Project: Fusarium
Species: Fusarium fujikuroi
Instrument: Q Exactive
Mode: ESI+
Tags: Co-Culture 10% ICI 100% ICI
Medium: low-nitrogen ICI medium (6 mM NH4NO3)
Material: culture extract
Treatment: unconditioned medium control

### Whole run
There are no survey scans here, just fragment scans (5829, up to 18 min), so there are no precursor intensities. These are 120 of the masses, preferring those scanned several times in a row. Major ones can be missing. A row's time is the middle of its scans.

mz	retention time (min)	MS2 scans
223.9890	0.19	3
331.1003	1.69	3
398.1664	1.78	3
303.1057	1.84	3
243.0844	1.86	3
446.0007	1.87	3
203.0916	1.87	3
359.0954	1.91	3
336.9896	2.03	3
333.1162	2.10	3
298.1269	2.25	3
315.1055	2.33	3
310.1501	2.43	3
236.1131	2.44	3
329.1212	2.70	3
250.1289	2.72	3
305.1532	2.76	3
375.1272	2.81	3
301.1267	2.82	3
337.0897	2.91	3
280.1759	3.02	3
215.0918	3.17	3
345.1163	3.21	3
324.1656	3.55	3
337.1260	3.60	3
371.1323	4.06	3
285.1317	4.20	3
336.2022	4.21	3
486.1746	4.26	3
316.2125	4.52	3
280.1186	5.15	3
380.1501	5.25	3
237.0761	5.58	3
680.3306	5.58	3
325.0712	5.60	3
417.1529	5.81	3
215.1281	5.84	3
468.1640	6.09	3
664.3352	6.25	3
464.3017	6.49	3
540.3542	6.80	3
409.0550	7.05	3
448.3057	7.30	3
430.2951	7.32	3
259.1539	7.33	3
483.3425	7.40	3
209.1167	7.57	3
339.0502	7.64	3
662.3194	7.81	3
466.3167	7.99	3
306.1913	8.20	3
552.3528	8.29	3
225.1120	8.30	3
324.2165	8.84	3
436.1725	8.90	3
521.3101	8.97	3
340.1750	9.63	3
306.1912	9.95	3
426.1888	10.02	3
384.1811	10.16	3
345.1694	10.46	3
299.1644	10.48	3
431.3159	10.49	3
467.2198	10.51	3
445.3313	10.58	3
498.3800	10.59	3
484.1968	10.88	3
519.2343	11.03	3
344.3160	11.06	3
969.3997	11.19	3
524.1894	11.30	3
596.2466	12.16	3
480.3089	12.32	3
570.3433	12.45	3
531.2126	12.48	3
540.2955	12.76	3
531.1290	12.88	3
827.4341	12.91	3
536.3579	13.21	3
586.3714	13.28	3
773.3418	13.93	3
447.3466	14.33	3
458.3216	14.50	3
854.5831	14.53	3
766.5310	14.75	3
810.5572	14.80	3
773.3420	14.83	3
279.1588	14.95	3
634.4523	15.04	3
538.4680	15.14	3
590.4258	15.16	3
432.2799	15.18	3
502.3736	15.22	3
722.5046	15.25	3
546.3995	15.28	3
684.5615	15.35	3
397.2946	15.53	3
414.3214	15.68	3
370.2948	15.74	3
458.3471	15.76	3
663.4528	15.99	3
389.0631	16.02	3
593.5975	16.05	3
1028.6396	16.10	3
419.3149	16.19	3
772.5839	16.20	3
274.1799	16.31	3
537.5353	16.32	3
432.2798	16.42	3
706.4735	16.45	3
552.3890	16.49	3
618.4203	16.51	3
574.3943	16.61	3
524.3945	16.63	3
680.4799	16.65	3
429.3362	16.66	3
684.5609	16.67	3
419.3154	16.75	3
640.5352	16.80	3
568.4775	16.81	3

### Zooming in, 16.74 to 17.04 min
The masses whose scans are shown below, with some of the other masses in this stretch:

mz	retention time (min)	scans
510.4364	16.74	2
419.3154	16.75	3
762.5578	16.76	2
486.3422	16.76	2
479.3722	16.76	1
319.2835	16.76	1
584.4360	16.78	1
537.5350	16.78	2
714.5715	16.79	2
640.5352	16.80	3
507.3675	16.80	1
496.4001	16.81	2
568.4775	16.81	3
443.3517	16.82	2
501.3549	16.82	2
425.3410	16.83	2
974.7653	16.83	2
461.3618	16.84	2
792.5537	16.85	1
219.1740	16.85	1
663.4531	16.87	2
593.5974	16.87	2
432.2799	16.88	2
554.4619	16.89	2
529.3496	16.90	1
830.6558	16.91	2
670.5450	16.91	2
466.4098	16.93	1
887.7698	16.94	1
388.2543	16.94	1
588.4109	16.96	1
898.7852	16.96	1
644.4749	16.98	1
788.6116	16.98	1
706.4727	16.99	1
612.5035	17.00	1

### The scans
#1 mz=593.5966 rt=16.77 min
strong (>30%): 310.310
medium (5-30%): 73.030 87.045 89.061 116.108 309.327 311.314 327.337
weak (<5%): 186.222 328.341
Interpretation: [M+H]+ of C38H76N2O2; probably CCCCCCCCCCCCCCCCCC(=O)NCCNC(=O)CCCCCCCCCCCCCCCCC or a near isomer. Class: Fatty Acyls.

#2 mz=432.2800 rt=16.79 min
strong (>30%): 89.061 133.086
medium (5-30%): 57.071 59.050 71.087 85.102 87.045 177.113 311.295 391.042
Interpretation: Fragments: 177.113 C8H17O4+, 133.086 C6H13O3+, 89.061 C4H9O2+, 71.087 C5H11+. Tentatively Nonaethylene glycol, OCCOCCOCCOCCOCCOCCOCCOCCOCCO (C18H38O10, [M+NH4]+). Class: Organooxygen compounds.
Structure candidates for C18H38O10 [M+NH4]+, most likely first: Nonaethylene glycol, OCCOCCOCCOCCOCCOCCOCCOCCOCCO: 0.67 | not listed: 0.33

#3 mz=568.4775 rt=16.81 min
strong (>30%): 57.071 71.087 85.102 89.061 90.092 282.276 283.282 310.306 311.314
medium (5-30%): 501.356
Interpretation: Best ion formula, uncertain: C30H66NO8+. Class: Organooxygen compounds.

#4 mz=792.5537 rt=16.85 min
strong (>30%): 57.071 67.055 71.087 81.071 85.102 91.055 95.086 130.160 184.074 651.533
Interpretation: Assigned ions: 184.074 C5H15NO4P+, 95.086 C7H11+. Composition C45H79NO8P+; not identified further. Class: Glycerophospholipids.

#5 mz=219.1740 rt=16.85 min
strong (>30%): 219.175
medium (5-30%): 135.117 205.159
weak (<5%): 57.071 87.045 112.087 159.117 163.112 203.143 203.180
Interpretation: Composition C15H23O+; not identified further. This scan alone may not settle the call.
Structure candidates, most likely first: 2,6-di-tert-butyl-4-methoxyphenol, COc1cc(C(C)(C)C)c(O)c(C(C)(C)C)c1 as [M+H-H2O]+: 0.17 | 3,5-Di-tert-butyl-4-hydroxybenzyl alcohol, CC(C)(C)c1cc(CO)cc(C(C)(C)C)c1O as [M+H-H2O]+: 0.08 | 3,5-Di-tert-butylbenzaldehyde, CC(C)(C)c1cc(C=O)cc(C(C)(C)C)c1 as [M+H]+: 0.03 | not listed: 0.72

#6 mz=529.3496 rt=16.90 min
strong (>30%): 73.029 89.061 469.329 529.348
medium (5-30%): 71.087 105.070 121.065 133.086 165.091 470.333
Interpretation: Neutral losses: C2H4O2 to 469.329. Fragments with one fitting formula: 133.086 C6H13O3+, 121.065 C8H9O+, 105.070 C8H9+, 89.061 C4H9O2+. Commonly read as 133.086 (polyethylene glycol unit), 89.061 (polyethylene glycol unit), though other structures fit. No formula scored well. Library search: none.

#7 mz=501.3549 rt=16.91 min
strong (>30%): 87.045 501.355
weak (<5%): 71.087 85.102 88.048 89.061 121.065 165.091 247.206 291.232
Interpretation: C29H50NaO5+; most likely C29H50O5 as [M+Na]+. No structure assigned. Another ion of the same compound would help confirm this.

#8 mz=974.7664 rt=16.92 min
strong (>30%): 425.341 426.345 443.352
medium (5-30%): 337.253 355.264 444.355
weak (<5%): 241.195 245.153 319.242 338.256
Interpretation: [2M+NH4]+ of C29H50O5; a weak lead is CCCCCOC(=O)CCC(C)C1CCC2C3C(O)CC4CC(O)CCC4(C)C3CC(O)C12C or something close to it. Another ion of the same compound would help confirm this.

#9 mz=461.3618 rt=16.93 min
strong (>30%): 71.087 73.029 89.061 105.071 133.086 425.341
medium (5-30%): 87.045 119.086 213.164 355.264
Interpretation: Elutes with scan 8, and the two masses fit one molecule, C29H50O5, as [2M+NH4]+ there and [M+H-H2O]+ here. From this scan alone: Neutral losses: 2 H2O to 425.341. Fragments with one fitting formula: 133.086 C6H13O3+, 119.086 C9H11+, 105.071 C8H9+, 89.061 C4H9O2+, 87.045 C4H7O2+. Commonly read as 133.086 (polyethylene glycol unit), 89.061 (polyethylene glycol unit), though other structures fit. No formula scored well. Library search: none.

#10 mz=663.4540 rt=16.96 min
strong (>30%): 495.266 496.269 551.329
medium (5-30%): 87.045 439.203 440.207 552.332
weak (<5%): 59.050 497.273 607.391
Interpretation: [M+H]+ of C42H63O4P, probably Tris(2,4-di-tert-butylphenyl)phosphate, CC(C)(C)c1ccc(OP(=O)(Oc2ccc(C(C)(C)C)cc2C(C)(C)C)Oc2ccc(C(C)(C)C)cc2C(C)(C)C)c(C(C)(C)C)c1. Class: Organic phosphoric acids and derivatives.
Structure candidates for C42H63O4P [M+H]+, most likely first: Tris(2,4-di-tert-butylphenyl)phosphate, CC(C)(C)c1ccc(OP(=O)(Oc2ccc(C(C)(C)C)cc2C(C)(C)C)Oc2ccc(C(C)(C)C)cc2C(C)(C)C)c(C(C)(C)C)c1: 0.83 | not listed: 0.17

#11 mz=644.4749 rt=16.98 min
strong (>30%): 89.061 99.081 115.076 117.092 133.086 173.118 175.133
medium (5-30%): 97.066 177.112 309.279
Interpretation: Fragments with one fitting formula: 133.086 C6H13O3+, 117.092 C6H13O2+, 115.076 C6H11O2+, 99.081 C6H11O+, 89.061 C4H9O2+. Commonly read as 133.086 (polyethylene glycol unit), 89.061 (polyethylene glycol unit), though other structures fit. Formula candidates: C35H66NO9+, score 0.20. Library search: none.

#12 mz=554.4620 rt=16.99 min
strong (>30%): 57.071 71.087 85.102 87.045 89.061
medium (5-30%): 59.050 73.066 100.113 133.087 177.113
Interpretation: Assigned product ions: 87.045 C4H7O2+, 71.087 C5H11+. C29H64NO8+; most likely C29H60O8 as [M+NH4]+. No structure assigned. Class: Organooxygen compounds.
Structure candidates for C29H60O8 [M+NH4]+, most likely first: CCCCCCCCCCCCOCC(C)OCC(C)OCC(C)OCCOCCOCCOCCO: 0.19 | CCCCCCCCCCCCCOCC(C)OCC(C)OCCOCCOCCOCCOCCO: 0.05 | CCCCCCCCCCCCOCCOCCOCCOCCOCCOCCOCCOC(C)C: 0.05 | CCCCCCCCCCCCCCCOCCOCCOCCOCCOCCOCCOCCO: 0.04 | not listed: 0.67

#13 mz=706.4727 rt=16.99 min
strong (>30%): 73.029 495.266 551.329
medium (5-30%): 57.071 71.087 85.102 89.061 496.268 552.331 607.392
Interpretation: Composition C36H68NO12+; not identified further. This scan alone may not settle the call.

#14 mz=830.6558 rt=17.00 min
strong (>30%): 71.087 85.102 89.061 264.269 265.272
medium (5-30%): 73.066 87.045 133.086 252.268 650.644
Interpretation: Fragments with one fitting formula: 133.086 C6H13O3+, 89.061 C4H9O2+, 87.045 C4H7O2+, 85.102 C6H13+. Commonly read as 133.086 (polyethylene glycol unit), 89.061 (polyethylene glycol unit), though other structures fit. No formula scored well. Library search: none.

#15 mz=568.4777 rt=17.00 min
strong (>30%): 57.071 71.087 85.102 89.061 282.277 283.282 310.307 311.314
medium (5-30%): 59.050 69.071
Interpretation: Assigned ions: 85.102 C6H13+, 71.087 C5H11+. [M+NH4]+ of C30H62O8; a weak lead is CCCCCCCCCCCCCCCCOCCOCCOCCOCCOCCOCCOCCO or something close to it. Class: Organooxygen compounds.
Structure candidates for C30H62O8 [M+NH4]+, most likely first: CCCCCCCCCCCCCCCCOCCOCCOCCOCCOCCOCCOCCO: 0.18 | CCCCCCCCCCCCOCC(C)OCC(C)OCC(C)OCC(C)OCCOCCOCCO: 0.08 | CCCCCCCCCCCCCCOCC(C)OCC(C)OCCOCCOCCOCCOCCO: 0.04 | CCCCCCCCCCCCCCCOCC(C)OCCOCCOCCOCCOCCOCCO: 0.03 | not listed: 0.67

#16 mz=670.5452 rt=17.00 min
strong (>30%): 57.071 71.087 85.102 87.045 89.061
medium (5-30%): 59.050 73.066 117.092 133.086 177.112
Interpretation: C35H76NO10+; most likely C35H72O10 as [M+NH4]+. No structure assigned. Class: Organooxygen compounds.
Structure candidates for C35H72O10 [M+NH4]+, most likely first: CCCCCCCCCCCCOCC(C)OCC(C)OCC(C)OCC(C)OCC(C)OCCOCCOCCOCCO: 0.07 | CCCCCCCCCCCCOCCOCCOCCOCCOCCOCCOCCOCCOCCOCCCCC: 0.07 | CCCCCCCCCCCCOCCOCCOCCOCCOC(C)COC(C)COC(C)COC(C)COC(C)CO: 0.05 | CCCCCCCCCCCCOCCOCCOCCOCCOCCOCCOCCOCCOCCOCC(C)CC: 0.05 | not listed: 0.76

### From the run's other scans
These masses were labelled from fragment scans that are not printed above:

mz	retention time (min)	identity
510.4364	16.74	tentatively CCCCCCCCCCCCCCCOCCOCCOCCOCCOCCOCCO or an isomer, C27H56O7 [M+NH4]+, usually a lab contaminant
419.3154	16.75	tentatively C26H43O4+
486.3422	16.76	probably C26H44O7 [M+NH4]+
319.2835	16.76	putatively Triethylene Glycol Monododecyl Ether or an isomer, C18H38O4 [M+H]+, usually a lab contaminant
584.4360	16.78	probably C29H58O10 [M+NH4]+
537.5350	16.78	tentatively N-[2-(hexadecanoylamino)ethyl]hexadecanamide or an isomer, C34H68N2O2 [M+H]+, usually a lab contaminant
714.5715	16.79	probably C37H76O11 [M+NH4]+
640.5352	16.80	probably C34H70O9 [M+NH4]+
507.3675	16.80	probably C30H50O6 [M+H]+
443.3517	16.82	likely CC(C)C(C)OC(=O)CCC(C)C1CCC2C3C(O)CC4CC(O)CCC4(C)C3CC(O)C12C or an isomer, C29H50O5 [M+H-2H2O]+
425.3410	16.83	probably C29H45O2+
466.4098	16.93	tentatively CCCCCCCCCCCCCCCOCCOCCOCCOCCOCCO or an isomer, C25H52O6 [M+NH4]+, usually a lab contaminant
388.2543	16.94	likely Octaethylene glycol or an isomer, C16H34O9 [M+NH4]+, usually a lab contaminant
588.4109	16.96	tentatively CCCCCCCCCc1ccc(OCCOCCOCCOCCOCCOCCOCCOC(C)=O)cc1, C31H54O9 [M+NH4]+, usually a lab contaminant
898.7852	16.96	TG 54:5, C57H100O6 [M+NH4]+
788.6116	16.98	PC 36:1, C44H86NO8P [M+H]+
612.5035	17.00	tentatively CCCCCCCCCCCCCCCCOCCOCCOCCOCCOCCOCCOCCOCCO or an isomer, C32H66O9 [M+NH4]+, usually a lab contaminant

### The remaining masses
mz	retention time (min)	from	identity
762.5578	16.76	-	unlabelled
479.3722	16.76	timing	probably [M+H]+ of the molecule that gives 443.3517 (C29H50O5)
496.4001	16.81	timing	probably [M+NH4]+ of the molecule that gives 443.3517 (C29H50O5)
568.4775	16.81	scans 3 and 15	tentatively CCCCCCCCCCCCCCCCOCCOCCOCCOCCOCCOCCOCCO or an isomer, C30H62O8 [M+NH4]+, usually a lab contaminant
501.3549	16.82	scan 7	probably C29H50O5 [M+Na]+
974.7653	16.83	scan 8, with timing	tentatively CCCCCOC(=O)CCC(C)C1CCC2C3C(O)CC4CC(O)CCC4(C)C3CC(O)C12C or an isomer, C29H50O5 [2M+NH4]+, though it may just be [2M+NH4]+ of the molecule that gives 443.3517 (C29H50O5)
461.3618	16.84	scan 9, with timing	probably [M+H-H2O]+ of the molecule that gives 443.3517 (C29H50O5)
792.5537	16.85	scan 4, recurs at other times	C45H79NO8P+ (perhaps background, or a peak's tail)
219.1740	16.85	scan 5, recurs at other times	probably C15H23O+ (perhaps background, or a peak's tail)
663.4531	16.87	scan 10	likely Tris(2,4-di-tert-butylphenyl)phosphate, C42H63O4P [M+H]+, usually a lab contaminant
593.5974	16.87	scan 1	likely CCCCCCCCCCCCCCCCCC(=O)NCCNC(=O)CCCCCCCCCCCCCCCCC or an isomer, C38H76N2O2 [M+H]+, usually a lab contaminant
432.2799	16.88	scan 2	tentatively Nonaethylene glycol, C18H38O10 [M+NH4]+, usually a lab contaminant
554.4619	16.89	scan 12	probably C29H60O8 [M+NH4]+
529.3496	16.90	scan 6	unlabelled
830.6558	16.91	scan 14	unlabelled
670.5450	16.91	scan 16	probably C35H72O10 [M+NH4]+
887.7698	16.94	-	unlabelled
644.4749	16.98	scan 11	unlabelled
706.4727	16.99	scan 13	probably C36H68NO12+

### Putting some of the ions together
- At 16.82 min, 4 masses probably come from one molecule, likely CC(C)C(C)OC(=O)CCC(C)C1CCC2C3C(O)CC4CC(O)CCC4(C)C3CC(O)C12C or an isomer (C29H50O5): 443.3517 [M+H-2H2O]+, 479.3722 [M+H]+, 496.4001 [M+NH4]+ and 461.3618 [M+H-H2O]+.